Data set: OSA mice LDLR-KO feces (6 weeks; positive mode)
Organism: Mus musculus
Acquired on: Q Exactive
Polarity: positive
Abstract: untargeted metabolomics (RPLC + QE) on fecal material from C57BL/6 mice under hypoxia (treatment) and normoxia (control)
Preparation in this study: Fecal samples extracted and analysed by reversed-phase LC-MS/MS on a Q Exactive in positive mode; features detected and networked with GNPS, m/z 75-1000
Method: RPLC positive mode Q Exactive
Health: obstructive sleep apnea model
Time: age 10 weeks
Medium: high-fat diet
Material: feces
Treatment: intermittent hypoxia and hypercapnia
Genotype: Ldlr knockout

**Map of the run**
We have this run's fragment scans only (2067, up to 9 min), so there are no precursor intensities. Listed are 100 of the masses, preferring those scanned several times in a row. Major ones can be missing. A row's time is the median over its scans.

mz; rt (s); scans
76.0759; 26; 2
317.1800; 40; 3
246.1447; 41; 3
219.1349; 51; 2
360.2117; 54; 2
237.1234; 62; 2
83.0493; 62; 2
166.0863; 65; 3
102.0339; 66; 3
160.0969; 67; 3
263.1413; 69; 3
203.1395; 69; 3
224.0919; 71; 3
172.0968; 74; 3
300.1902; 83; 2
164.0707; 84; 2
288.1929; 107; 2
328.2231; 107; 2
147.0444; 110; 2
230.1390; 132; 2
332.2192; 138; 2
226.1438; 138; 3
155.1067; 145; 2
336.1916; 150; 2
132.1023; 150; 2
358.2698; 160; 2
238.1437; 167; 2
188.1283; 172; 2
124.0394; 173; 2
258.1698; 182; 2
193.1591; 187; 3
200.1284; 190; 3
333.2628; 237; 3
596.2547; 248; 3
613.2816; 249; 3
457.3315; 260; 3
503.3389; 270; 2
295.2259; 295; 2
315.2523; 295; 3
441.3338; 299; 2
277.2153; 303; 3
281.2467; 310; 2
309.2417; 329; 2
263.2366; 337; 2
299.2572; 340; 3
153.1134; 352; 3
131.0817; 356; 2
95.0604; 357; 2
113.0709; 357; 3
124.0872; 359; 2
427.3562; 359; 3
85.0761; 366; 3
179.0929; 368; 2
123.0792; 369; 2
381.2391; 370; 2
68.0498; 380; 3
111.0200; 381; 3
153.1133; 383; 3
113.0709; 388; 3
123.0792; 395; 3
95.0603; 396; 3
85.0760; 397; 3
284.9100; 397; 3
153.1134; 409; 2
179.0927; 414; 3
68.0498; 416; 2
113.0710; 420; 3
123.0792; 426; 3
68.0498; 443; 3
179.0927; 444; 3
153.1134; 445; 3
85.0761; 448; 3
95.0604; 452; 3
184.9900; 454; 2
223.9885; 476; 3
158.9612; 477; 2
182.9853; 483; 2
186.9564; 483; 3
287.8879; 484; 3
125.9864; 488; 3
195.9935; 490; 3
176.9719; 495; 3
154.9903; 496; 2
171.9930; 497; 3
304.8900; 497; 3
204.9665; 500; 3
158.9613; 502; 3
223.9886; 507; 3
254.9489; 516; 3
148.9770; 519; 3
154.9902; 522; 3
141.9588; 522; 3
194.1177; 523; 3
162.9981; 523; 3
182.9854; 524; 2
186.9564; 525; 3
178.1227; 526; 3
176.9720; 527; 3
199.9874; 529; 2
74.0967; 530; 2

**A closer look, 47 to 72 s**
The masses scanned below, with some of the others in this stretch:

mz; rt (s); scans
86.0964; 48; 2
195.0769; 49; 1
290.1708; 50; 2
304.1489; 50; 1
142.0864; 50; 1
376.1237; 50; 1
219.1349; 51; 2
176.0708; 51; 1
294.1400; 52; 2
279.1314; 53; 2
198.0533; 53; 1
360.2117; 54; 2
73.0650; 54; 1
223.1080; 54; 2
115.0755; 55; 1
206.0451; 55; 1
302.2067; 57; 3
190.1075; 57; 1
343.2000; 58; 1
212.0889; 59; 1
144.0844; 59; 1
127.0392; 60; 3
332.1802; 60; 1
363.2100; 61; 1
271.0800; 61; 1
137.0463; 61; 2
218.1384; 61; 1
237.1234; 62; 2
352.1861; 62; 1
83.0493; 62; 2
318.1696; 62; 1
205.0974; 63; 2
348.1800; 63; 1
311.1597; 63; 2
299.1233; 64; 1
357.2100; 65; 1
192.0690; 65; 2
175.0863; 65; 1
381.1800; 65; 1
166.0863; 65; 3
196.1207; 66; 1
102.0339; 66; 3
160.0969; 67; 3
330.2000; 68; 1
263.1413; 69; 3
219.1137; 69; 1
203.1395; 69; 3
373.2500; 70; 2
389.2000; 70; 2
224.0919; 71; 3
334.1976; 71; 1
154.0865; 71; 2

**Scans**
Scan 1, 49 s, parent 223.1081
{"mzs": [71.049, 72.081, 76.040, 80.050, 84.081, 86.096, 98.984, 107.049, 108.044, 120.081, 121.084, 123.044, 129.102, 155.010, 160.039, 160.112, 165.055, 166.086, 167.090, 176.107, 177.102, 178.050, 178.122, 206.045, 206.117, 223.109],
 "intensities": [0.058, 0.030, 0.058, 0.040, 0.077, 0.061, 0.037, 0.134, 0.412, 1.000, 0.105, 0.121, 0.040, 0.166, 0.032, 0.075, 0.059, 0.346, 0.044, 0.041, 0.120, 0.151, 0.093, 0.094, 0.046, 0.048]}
C11H14N2O3, [M+H]+: Glycyl-L-phenylalanine or an isomer (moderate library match). NCC(=O)NC(Cc1ccccc1)C(=O)O. Class: Organic acids and derivatives / Carboxylic acids and derivatives.
Annotated peaks:
223.109 C11H15N2O3+ precursor
178.050 C9H8NO3+ (loss of C2H7N)
177.102 C10H13N2O+ (loss of CH2O2)
166.086 C9H12NO2+ (loss of C2H3NO)
165.055 C9H9O3+ (loss of C2H6N2)
120.081 C8H10N+ (loss of C3H5NO3)
108.044 C6H6NO+ (loss of C5H9NO2)
107.049 C7H7O+ (loss of C4H8N2O2)
86.096 C5H12N+ (loss of C6H3NO3)
84.081 C5H10N+ (loss of C6H5NO3)
72.081 C4H10N+ (loss of C7H5NO3)

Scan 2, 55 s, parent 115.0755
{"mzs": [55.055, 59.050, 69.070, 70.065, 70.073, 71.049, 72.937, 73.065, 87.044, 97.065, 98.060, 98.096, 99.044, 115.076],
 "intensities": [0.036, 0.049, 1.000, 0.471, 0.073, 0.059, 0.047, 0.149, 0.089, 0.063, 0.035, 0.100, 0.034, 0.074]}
Precursor loses C2H2O to 73.065, CH2O2 to 69.070. By mass alone: 87.044 C4H7O2+, 70.065 C4H8N+, 69.070 C5H9+. Often a marker: 70.065 (proline immonium); isomers are possible.

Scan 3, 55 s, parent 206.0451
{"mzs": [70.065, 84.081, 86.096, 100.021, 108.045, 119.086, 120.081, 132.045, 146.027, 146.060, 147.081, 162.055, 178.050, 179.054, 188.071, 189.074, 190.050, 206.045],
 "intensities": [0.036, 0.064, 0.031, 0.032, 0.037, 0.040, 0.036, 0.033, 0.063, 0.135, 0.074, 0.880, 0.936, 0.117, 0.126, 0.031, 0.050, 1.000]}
C10H8NO4+; most likely C10H7NO4 as [M+H]+. No structure assigned. Estimated probability 0.95. Likely class: Quinolines and derivatives.
Annotated peaks:
206.045 C10H8NO4+ precursor
178.050 C9H8NO3+ (loss of CO)
162.055 C9H8NO2+ (loss of CO2)
Candidates for C10H7NO4 [M+H]+, with the chance of each:
0.20 xanthurenic acid, O=C(O)c1cc(O)c2cccc(O)c2n1
0.04 6-hydroxykynurenic acid, O=C(O)c1cc(=O)c2cc(O)ccc2[nH]1
0.76 none of these

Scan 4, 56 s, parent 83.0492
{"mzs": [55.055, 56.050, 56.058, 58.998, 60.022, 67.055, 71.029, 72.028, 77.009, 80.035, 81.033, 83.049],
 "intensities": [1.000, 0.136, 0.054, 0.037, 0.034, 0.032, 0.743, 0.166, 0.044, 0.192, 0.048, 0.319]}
The ion is C5H7O+.

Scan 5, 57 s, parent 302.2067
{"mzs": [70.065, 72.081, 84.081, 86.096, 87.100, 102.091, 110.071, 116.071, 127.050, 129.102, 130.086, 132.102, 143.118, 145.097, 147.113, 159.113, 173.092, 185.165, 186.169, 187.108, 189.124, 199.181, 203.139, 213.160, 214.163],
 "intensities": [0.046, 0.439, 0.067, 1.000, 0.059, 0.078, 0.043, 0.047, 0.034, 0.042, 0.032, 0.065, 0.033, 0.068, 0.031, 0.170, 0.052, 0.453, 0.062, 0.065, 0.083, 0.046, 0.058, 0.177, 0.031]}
C14H28N3O4+; most likely C14H27N3O4 as [M+H]+. No structure assigned. Estimated probability 0.98. Likely class: Polypeptides.
Annotated peaks:
213.160 C11H21N2O2+ (loss of C3H7NO2)
203.139 C9H19N2O3+ (loss of C5H9NO)
199.181 C11H23N2O+ (loss of C3H5NO3)
189.124 C8H17N2O3+ (loss of C6H11NO)
187.108 C8H15N2O3+ (loss of C6H13NO)
185.165 C10H21N2O+ (loss of C4H7NO3)
173.092 C7H13N2O3+ (loss of C7H15NO)
159.113 C7H15N2O2+ (loss of C7H13NO2)
145.097 C6H13N2O2+ (loss of C8H15NO2)
132.102 C6H14NO2+ (loss of C8H14N2O2)
129.102 C6H13N2O+ (loss of C8H15NO3)
116.071 C5H10NO2+ (loss of C9H18N2O2)
110.071 C5H8N3+ (loss of C9H20O4)
102.091 C5H12NO+
86.096 C5H12N+
84.081 C5H10N+
72.081 C4H10N+
70.065 C4H8N+
Candidates for C14H27N3O4 [M+H]+, with the chance of each:
0.06 Ile-Val-Ala, CCC(C)C(N)C(=O)NC(C(=O)NC(C)C(=O)O)C(C)C
0.04 Val-Ile-Ala, CCC(C)C(NC(=O)C(N)C(C)C)C(=O)NC(C)C(=O)O
0.90 none of these

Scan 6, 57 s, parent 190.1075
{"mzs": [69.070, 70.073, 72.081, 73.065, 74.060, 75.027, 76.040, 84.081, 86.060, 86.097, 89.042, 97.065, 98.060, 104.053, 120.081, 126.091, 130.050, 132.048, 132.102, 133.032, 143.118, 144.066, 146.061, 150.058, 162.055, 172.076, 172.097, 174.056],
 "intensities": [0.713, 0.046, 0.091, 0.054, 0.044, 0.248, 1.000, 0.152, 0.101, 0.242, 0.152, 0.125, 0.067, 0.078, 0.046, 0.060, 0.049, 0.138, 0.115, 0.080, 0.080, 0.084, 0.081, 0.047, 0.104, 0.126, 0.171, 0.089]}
The ion is C8H16NO4+. Estimated probability 1.00. Likely class: Carboxylic acids and derivatives.
Annotated peaks:
172.097 C8H14NO3+ (loss of H2O)
144.066 C6H10NO3+ (loss of C2H6O)
132.102 C6H14NO2+ (loss of C2H2O2)
130.050 C5H8NO3+ (loss of C3H8O)
126.091 C7H12NO+ (loss of CH2O2 + H2O)
98.060 C5H8NO+ (loss of C3H8O3)
97.065 C6H9O+ (loss of C2H7NO3)
86.097 C5H12N+ (loss of C3H4O4)
86.060 C4H8NO+ (loss of C4H8O3)
84.081 C5H10N+ (loss of C3H6O4)
76.040 C2H6NO2+ (loss of C6H10O2)
74.060 C3H8NO+ (loss of C5H8O3)
73.065 C4H9O+ (loss of C4H7NO3)
72.081 C4H10N+ (loss of C4H6O4)
69.070 C5H9+ (loss of C3H7NO4)

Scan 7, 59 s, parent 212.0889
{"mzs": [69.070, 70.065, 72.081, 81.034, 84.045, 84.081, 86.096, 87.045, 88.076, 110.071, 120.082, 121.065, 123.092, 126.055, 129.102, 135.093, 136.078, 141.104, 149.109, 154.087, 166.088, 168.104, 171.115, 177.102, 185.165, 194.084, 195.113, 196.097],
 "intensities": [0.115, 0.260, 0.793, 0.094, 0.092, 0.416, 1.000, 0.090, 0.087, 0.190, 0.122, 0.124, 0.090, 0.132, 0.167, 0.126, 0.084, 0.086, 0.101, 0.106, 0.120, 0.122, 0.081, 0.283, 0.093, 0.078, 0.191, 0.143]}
By mass alone: 88.076 C4H10NO+, 87.045 C4H7O2+, 86.096 C5H12N+, 84.081 C5H10N+, 84.045 C4H6NO+, 72.081 C4H10N+, 70.065 C4H8N+, 69.070 C5H9+. Often a marker: 86.096 (leucine or isoleucine immonium), 84.081 (lysine or pipecolate immonium), 70.065 (proline immonium); isomers are possible.

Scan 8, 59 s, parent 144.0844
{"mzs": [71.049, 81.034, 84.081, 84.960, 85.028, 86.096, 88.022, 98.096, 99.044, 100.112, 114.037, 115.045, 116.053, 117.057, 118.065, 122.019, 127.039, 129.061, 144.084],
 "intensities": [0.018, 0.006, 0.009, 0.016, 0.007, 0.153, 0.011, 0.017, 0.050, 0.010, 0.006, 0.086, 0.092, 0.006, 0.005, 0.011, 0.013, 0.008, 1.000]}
C7H14NS+; most likely C7H13NS as [M+H]+. No structure assigned. Estimated probability 0.91.
Annotated peaks:
144.084 C7H14NS+ precursor
116.053 C5H10NS+ (loss of C2H4)
100.112 C6H14N+ (loss of CS)
98.096 C6H12N+ (loss of CH2S)
88.022 C3H6NS+ (loss of C4H8)
86.096 C5H12N+ (loss of C2H2S)
84.081 C5H10N+ (loss of C2H4S)
Candidates, with the chance of each:
0.22 Hexyl isothiocyanate, CCCCCCN=C=S as [M+H]+
0.16 3,3-diethyl-2H-1,3-thiazol-3-ium, CC[N+]1(CC)C=CSC1 as [M]+
0.10 N,N-diethyl-3-methylthiiren-2-amine, CCN(CC)C1=C(C)S1 as [M+H]+
0.08 2-sec-Butyl-4,5-dihydrothiazole, CCC(C)C1=NCCS1 as [M+H]+
0.44 none of these

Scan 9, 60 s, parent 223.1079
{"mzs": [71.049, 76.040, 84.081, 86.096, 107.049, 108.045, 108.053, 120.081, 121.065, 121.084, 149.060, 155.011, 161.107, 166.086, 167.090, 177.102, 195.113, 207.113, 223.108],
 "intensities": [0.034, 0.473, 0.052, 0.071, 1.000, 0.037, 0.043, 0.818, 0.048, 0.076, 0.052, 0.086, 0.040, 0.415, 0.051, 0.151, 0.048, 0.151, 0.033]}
[M+H]+ of C11H14N2O3; probably Glycyl-phenylalanine, NCC(=O)NC(Cc1ccccc1)C(=O)O or a near isomer. Estimated probability 0.80. Likely class: Carboxylic acids and derivatives.
Annotated peaks:
223.108 C11H15N2O3+ precursor
195.113 C10H15N2O2+ (loss of CO)
177.102 C10H13N2O+ (loss of CH2O2)
166.086 C9H12NO2+ (loss of C2H3NO)
161.107 C10H13N2+ (loss of CH2O3)
149.060 C9H9O2+ (loss of C2H6N2O)
121.065 C8H9O+ (loss of C3H6N2O2)
120.081 C8H10N+ (loss of C3H5NO3)
107.049 C7H7O+ (loss of C4H8N2O2)
86.096 C5H12N+ (loss of C6H3NO3)
84.081 C5H10N+ (loss of C6H5NO3)
76.040 C2H6NO2+ (loss of C9H9NO)

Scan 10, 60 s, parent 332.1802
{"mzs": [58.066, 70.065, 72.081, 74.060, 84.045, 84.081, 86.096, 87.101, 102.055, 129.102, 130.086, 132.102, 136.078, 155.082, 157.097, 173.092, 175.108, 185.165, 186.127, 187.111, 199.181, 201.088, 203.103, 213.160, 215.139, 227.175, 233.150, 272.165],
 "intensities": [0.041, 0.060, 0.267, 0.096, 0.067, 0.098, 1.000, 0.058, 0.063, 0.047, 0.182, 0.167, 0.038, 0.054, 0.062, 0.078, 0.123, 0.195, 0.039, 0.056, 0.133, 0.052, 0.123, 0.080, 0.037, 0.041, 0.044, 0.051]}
C14H26N3O6+; most likely C14H25N3O6 as [M+H]+. No structure assigned. Estimated probability 0.97.
Annotated peaks:
233.150 C10H21N2O4+ (loss of C4H5NO2)
227.175 C12H23N2O2+ (loss of C2H3NO4)
213.160 C11H21N2O2+ (loss of C3H5NO4)
203.103 C8H15N2O4+ (loss of C6H11NO2)
201.088 C8H13N2O4+ (loss of C6H13NO2)
199.181 C11H23N2O+ (loss of C3H3NO5)
185.165 C10H21N2O+ (loss of C4H5NO5)
175.108 C7H15N2O3+ (loss of C7H11NO3)
173.092 C7H13N2O3+ (loss of C7H13NO3)
157.097 C7H13N2O2+ (loss of C7H13NO4)
155.082 C7H11N2O2+ (loss of C7H15NO4)
132.102 C6H14NO2+
130.086 C6H12NO2+
129.102 C6H13N2O+
102.055 C4H8NO2+
86.096 C5H12N+
84.081 C5H10N+
84.045 C4H6NO+
74.060 C3H8NO+
72.081 C4H10N+
70.065 C4H8N+
58.066 C3H8N+

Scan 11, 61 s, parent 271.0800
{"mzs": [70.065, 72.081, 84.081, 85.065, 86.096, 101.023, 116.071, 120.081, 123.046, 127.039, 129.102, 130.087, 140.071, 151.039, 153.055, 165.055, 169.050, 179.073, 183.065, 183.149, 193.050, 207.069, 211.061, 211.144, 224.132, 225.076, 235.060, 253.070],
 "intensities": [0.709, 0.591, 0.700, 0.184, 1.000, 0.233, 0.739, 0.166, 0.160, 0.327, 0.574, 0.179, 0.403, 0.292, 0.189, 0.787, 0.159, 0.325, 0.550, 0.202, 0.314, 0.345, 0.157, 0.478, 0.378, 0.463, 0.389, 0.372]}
Ranked ion formulas (unconfirmed): C6H16N4O6P+ 0.09. Precursor loses H2O to 253.070, 2 H2O to 235.060, CH2O2 to 225.076, C2H4O2 to 211.061. By mass alone: 120.081 C8H10N+, 116.071 C5H10NO2+, 101.023 C4H5O3+, 84.081 C5H10N+, 70.065 C4H8N+. Often a marker: 120.081 (phenylalanine immonium), 84.081 (lysine or pipecolate immonium), 70.065 (proline immonium); isomers are possible.

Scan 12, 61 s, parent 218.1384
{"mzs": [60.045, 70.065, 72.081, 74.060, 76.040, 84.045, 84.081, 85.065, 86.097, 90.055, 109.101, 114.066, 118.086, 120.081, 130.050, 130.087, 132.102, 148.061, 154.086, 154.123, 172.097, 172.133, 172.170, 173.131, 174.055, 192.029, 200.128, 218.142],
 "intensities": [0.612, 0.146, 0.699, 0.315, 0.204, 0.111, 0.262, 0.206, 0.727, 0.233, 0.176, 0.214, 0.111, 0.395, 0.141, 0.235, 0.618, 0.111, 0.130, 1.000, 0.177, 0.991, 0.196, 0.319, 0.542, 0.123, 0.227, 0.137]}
The ion is C10H20NO4+. Estimated probability 1.00. Likely class: Carboxylic acids and derivatives.
Annotated peaks:
200.128 C10H18NO3+ (loss of H2O)
172.133 C9H18NO2+ (loss of CH2O2)
172.097 C8H14NO3+ (loss of C2H6O)
154.123 C9H16NO+ (loss of CH2O2 + H2O)
154.086 C8H12NO2+
148.061 C5H10NO4+ (loss of C5H10)
132.102 C6H14NO2+ (loss of C4H6O2)
130.087 C6H12NO2+ (loss of C4H8O2)
130.050 C5H8NO3+ (loss of C5H12O)
120.081 C8H10N+
118.086 C5H12NO2+ (loss of C5H8O2)
109.101 C8H13+ (loss of C2H7NO4)
90.055 C3H8NO2+ (loss of C7H12O2)
86.097 C5H12N+ (loss of C5H8O4)
85.065 C5H9O+ (loss of C5H11NO3)
84.081 C5H10N+ (loss of C5H10O4)
84.045 C4H6NO+ (loss of C6H14O3)
76.040 C2H6NO2+ (loss of C8H14O2)
74.060 C3H8NO+ (loss of C7H12O3)
72.081 C4H10N+ (loss of C6H10O4)
70.065 C4H8N+ (loss of C6H12O4)
60.045 C2H6NO+ (loss of C8H14O3)

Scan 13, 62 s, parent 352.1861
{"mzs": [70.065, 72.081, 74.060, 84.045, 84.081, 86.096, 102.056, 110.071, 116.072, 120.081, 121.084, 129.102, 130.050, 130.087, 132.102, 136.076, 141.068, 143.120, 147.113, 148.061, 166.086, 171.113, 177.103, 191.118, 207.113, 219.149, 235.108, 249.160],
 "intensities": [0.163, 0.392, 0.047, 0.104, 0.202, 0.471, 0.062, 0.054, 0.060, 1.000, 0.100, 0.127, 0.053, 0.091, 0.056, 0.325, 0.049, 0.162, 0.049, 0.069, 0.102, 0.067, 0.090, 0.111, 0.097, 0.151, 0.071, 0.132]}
C17H26N3O5+; most likely C17H25N3O5 as [M+H]+. No structure assigned. Estimated probability 0.96.
Annotated peaks:
249.160 C14H21N2O2+ (loss of C3H5NO3)
235.108 C12H15N2O3+ (loss of C5H11NO2)
219.149 C13H19N2O+ (loss of C4H7NO4)
207.113 C11H15N2O2+ (loss of C6H11NO3)
191.118 C11H15N2O+ (loss of C6H11NO4)
177.103 C10H13N2O+ (loss of C7H13NO4)
171.113 C8H15N2O2+ (loss of C9H11NO3)
166.086 C9H12NO2+ (loss of C8H14N2O3)
148.061 C5H10NO4+
147.113 C6H15N2O2+
136.076 C8H10NO+
132.102 C6H14NO2+
130.087 C6H12NO2+
130.050 C5H8NO3+
129.102 C6H13N2O+
120.081 C8H10N+
116.072 C5H10NO2+
110.071 C5H8N3+
102.056 C4H8NO2+
86.096 C5H12N+
84.081 C5H10N+
84.045 C4H6NO+
74.060 C3H8NO+
72.081 C4H10N+
70.065 C4H8N+

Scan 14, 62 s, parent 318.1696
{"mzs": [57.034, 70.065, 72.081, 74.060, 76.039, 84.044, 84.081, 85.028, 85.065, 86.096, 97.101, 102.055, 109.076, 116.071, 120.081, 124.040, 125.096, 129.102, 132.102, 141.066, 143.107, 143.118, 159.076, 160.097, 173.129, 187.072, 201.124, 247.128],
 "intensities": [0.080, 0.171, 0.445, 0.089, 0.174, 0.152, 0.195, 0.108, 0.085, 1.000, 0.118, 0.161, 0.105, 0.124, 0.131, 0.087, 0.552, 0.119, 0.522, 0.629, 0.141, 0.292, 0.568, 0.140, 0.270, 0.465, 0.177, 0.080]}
By mass alone: 120.081 C8H10N+, 116.071 C5H10NO2+, 109.076 C6H9N2+, 102.055 C4H8NO2+, 97.101 C7H13+, 86.096 C5H12N+, 85.028 C4H5O2+, 84.081 C5H10N+, 84.044 C4H6NO+, 76.039 C2H6NO2+, 74.060 C3H8NO+, 72.081 C4H10N+, 70.065 C4H8N+, 57.034 C3H5O+. Often a marker: 86.096 (leucine or isoleucine immonium), 84.081 (lysine or pipecolate immonium), 84.044 (glutamate or glutamine fragment); isomers are possible.

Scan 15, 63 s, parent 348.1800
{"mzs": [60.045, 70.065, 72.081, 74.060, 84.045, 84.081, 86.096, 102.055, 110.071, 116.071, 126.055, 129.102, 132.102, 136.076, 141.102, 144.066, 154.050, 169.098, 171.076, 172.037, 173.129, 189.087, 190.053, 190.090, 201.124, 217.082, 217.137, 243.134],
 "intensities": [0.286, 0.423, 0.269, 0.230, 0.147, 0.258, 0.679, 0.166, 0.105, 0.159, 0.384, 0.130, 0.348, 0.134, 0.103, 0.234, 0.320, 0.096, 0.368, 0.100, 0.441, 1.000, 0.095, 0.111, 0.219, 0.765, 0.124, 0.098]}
By mass alone: 144.066 C6H10NO3+, 116.071 C5H10NO2+, 102.055 C4H8NO2+, 86.096 C5H12N+, 84.081 C5H10N+, 84.045 C4H6NO+, 74.060 C3H8NO+, 72.081 C4H10N+, 70.065 C4H8N+, 60.045 C2H6NO+. Often a marker: 86.096 (leucine or isoleucine immonium), 84.081 (lysine or pipecolate immonium), 70.065 (proline immonium); isomers are possible.

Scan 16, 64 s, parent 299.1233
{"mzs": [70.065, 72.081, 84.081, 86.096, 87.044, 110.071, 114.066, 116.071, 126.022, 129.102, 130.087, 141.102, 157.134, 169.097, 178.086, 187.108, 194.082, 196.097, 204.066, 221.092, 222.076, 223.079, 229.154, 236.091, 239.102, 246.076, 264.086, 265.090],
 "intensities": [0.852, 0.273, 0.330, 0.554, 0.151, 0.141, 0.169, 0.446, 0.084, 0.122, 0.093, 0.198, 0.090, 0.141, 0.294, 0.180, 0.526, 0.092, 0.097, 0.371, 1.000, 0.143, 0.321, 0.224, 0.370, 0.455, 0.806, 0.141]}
Tentative composition C13H19N2O6+. Estimated probability 0.74.
Annotated peaks:
264.086 C13H14NO5+ (loss of H2O + NH3)
246.076 C13H12NO4+ (loss of 2 H2O + NH3)
239.102 C11H15N2O4+ (loss of C2H4O2)
236.091 C12H14NO4+ (loss of CH5NO2)
222.076 C11H12NO4+ (loss of C2H7NO2)
221.092 C11H13N2O3+ (loss of C2H6O3)
204.066 C11H10NO3+
196.097 C10H14NO3+ (loss of C3H5NO3)
194.082 C10H12NO3+ (loss of C3H7NO3)
187.108 C8H15N2O3+ (loss of C5H4O3)
178.086 C10H12NO2+ (loss of C3H7NO4)
169.097 C8H13N2O2+ (loss of C5H6O4)
141.102 C7H13N2O+ (loss of C6H6O5)
130.087 C6H12NO2+ (loss of C7H7NO4)
129.102 C6H13N2O+ (loss of C7H6O5)
116.071 C5H10NO2+ (loss of C8H9NO4)
87.044 C4H7O2+
86.096 C5H12N+
84.081 C5H10N+
72.081 C4H10N+
70.065 C4H8N+
Candidates for C13H15NO6 [M+NH4]+, with the chance of each:
0.16 O=C(O)CCc1cc(O)c2n(c1=O)C(C(=O)O)CCC2
0.84 none of these

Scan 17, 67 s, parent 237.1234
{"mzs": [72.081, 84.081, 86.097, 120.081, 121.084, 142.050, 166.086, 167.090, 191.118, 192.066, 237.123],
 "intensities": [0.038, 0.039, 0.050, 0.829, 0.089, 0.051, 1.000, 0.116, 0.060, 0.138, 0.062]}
The ion is C12H17N2O3+. Estimated probability 1.00. Likely class: Carboxylic acids and derivatives.
Annotated peaks:
237.123 C12H17N2O3+ precursor
192.066 C10H10NO3+ (loss of C2H7N)
191.118 C11H15N2O+ (loss of CH2O2)
166.086 C9H12NO2+ (loss of C3H5NO)
142.050 C6H8NO3+ (loss of C6H9N)
120.081 C8H10N+ (loss of C4H7NO3)
86.097 C5H12N+ (loss of C7H5NO3)
Candidates for C12H16N2O3 [M+H]+, with the chance of each:
0.29 Ala-phe, CC(N)C(=O)NC(Cc1ccccc1)C(=O)O
0.08 2-(ethylcarbamoylamino)-3-phenylpropanoic acid, CCNC(=O)NC(Cc1ccccc1)C(=O)O
0.03 beta-Ala-Phe, NCCC(=O)NC(Cc1ccccc1)C(=O)O
0.60 none of these

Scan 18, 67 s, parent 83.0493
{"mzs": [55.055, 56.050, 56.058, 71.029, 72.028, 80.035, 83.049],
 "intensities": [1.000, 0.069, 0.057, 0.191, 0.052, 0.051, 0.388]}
The ion is C5H7O+. Estimated probability 0.99.
Annotated peaks:
83.049 C5H7O+ precursor
55.055 C4H7+ (loss of CO)
Candidates for C5H8O2 [M+H-H2O]+, with the chance of each:
0.10 3-methyl-2,5-dihydrofuran-2-ol, CC1=CCOC1O
0.90 none of these

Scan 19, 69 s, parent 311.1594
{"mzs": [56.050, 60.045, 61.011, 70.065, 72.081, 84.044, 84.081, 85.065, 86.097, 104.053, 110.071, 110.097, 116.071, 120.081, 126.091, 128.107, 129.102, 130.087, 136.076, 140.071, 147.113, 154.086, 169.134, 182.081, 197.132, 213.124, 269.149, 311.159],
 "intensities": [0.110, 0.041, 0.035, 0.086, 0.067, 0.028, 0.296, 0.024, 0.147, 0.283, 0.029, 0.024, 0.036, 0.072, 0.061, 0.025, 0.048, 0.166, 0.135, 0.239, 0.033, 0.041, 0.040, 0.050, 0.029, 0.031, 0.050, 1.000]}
Tentative composition C15H23N2O5+. Estimated probability 0.51.
Annotated peaks:
311.159 C15H23N2O5+ precursor
269.149 C13H21N2O4+ (loss of C2H2O)
213.124 C10H17N2O3+ (loss of C5H6O2)
182.081 C9H12NO3+ (loss of C6H11NO2)
169.134 C9H17N2O+ (loss of C6H6O4)
154.086 C8H12NO2+ (loss of C7H11NO3)
147.113 C6H15N2O2+ (loss of C9H8O3)
140.071 C7H10NO2+ (loss of C8H13NO3)
136.076 C8H10NO+ (loss of C7H13NO4)
130.087 C6H12NO2+ (loss of C9H11NO3)
129.102 C6H13N2O+ (loss of C9H10O4)
128.107 C7H14NO+ (loss of C8H9NO4)
126.091 C7H12NO+ (loss of C8H11NO4)
120.081 C8H10N+ (loss of C7H13NO5)
116.071 C5H10NO2+ (loss of C10H13NO3)
110.097 C7H12N+
86.097 C5H12N+
85.065 C5H9O+
84.081 C5H10N+
84.044 C4H6NO+
72.081 C4H10N+
70.065 C4H8N+
60.045 C2H6NO+
56.050 C3H6N+

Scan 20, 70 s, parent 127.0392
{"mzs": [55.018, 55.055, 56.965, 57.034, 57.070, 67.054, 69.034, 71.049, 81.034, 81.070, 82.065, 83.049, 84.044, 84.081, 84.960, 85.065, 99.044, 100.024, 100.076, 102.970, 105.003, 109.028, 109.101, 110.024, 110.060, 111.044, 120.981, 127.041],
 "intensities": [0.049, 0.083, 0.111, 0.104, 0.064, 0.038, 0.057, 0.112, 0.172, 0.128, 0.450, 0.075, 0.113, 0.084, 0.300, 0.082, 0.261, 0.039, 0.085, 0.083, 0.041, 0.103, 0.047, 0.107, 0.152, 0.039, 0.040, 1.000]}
Precursor loses H2O to 109.028, CO to 99.044, CO2 to 83.049, CH2O2 to 81.034. By mass alone: 67.054 C5H7+, 57.034 C3H5O+, 55.055 C4H7+, 55.018 C3H3O+.

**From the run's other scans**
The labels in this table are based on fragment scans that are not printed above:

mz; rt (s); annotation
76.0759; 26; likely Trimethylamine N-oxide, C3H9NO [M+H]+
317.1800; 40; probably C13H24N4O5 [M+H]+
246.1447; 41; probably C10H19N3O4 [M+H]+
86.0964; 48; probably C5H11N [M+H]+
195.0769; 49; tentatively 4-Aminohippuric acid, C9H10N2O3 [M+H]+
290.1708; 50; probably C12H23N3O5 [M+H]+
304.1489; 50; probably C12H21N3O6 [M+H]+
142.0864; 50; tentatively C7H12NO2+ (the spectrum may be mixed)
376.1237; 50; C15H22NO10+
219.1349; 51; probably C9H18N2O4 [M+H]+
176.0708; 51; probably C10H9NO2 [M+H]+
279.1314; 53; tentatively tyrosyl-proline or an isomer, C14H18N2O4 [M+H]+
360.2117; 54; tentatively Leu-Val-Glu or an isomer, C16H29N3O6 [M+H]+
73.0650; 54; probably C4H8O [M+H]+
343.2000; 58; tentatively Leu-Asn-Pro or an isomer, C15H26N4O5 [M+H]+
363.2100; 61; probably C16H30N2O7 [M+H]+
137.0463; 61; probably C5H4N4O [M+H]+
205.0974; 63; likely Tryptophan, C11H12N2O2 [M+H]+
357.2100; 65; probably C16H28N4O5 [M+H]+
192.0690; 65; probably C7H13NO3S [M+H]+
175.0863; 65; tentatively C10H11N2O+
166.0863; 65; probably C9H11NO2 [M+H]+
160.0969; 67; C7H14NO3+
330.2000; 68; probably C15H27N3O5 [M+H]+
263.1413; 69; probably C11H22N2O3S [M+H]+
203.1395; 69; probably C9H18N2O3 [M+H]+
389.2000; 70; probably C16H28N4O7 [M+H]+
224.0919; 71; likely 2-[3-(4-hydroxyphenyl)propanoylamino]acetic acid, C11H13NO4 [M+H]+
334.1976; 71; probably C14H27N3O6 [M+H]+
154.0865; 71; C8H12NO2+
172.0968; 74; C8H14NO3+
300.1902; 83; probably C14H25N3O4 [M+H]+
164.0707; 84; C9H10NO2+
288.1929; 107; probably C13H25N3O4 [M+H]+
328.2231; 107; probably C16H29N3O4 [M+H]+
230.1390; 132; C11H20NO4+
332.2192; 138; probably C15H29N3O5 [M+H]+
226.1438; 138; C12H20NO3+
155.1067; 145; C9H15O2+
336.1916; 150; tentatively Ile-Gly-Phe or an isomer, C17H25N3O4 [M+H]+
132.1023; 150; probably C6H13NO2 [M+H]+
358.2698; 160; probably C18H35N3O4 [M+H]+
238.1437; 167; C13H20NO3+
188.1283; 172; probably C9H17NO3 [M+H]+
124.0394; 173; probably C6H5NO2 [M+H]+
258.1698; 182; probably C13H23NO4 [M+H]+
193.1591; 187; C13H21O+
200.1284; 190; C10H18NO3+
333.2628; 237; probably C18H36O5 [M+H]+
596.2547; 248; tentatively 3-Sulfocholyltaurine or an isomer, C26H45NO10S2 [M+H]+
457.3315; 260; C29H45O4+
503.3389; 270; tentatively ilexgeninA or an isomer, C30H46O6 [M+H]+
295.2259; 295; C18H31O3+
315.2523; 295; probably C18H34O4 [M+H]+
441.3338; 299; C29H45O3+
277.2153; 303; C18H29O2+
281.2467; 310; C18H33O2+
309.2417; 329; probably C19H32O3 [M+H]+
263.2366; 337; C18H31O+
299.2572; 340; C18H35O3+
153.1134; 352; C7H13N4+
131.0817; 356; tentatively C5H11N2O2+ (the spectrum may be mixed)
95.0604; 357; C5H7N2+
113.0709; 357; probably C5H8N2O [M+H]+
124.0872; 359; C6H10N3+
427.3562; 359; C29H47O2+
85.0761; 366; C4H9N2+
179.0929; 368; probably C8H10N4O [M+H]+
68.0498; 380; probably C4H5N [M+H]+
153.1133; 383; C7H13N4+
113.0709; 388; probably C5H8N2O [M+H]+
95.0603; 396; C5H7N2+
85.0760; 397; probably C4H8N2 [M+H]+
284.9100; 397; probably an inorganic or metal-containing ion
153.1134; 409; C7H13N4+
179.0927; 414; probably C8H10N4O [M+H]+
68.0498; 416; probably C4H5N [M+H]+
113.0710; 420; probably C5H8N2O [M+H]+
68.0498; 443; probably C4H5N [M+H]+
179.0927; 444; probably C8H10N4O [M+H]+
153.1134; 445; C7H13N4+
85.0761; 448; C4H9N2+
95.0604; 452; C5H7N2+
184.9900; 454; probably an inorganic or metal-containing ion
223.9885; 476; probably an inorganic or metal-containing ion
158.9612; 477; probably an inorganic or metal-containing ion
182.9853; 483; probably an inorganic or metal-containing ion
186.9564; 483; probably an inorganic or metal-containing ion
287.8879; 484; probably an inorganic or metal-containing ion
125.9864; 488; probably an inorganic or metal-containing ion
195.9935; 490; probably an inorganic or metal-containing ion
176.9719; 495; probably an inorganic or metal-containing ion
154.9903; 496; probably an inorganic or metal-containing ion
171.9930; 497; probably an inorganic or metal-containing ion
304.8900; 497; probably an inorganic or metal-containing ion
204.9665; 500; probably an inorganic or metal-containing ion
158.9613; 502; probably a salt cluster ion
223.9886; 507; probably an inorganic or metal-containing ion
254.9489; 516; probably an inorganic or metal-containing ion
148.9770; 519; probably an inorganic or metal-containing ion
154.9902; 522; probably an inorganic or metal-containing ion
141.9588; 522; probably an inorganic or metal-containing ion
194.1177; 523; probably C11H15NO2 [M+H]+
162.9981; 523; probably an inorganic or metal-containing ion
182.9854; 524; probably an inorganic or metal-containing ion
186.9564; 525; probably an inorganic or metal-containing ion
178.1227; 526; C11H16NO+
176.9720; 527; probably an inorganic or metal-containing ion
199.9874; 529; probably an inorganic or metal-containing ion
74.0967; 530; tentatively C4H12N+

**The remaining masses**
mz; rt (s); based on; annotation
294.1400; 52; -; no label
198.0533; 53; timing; probably [M+Na]+ of the molecule that gives 176.0708 (C10H9NO2)
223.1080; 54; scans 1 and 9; likely Glycyl-phenylalanine or an isomer, C11H14N2O3 [M+H]+
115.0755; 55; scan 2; no label
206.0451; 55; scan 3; probably C10H7NO4 [M+H]+
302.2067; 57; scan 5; probably C14H27N3O4 [M+H]+
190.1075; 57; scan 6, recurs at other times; C8H16NO4+ (perhaps background, or a peak's tail)
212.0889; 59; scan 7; no label
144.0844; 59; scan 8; probably C7H13NS [M+H]+
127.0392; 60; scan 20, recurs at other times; no label (perhaps background, or a peak's tail)
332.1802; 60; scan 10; probably C14H25N3O6 [M+H]+
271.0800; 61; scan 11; no label
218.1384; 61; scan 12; C10H20NO4+
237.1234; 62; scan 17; C12H17N2O3+
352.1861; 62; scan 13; probably C17H25N3O5 [M+H]+
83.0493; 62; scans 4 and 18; probably C5H7O+
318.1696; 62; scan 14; no label
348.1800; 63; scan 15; no label
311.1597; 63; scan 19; tentatively C15H23N2O5+
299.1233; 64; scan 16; tentatively C13H19N2O6+
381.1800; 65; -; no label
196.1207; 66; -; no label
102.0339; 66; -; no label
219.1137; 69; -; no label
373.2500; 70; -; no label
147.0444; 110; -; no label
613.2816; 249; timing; probably [M+NH4]+ of the molecule that gives 596.2547 (tentatively 3-Sulfocholyltaurine or an isomer)
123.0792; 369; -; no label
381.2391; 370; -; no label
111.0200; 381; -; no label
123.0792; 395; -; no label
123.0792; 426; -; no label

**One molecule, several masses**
- At 51 s, 2 masses probably come from one molecule, C10H9NO2: 176.0708 [M+H]+ and 198.0533 [M+Na]+.
- At 248 s, 2 masses probably come from one molecule, tentatively 3-Sulfocholyltaurine or an isomer (C26H45NO10S2): 596.2547 [M+H]+ and 613.2816 [M+NH4]+.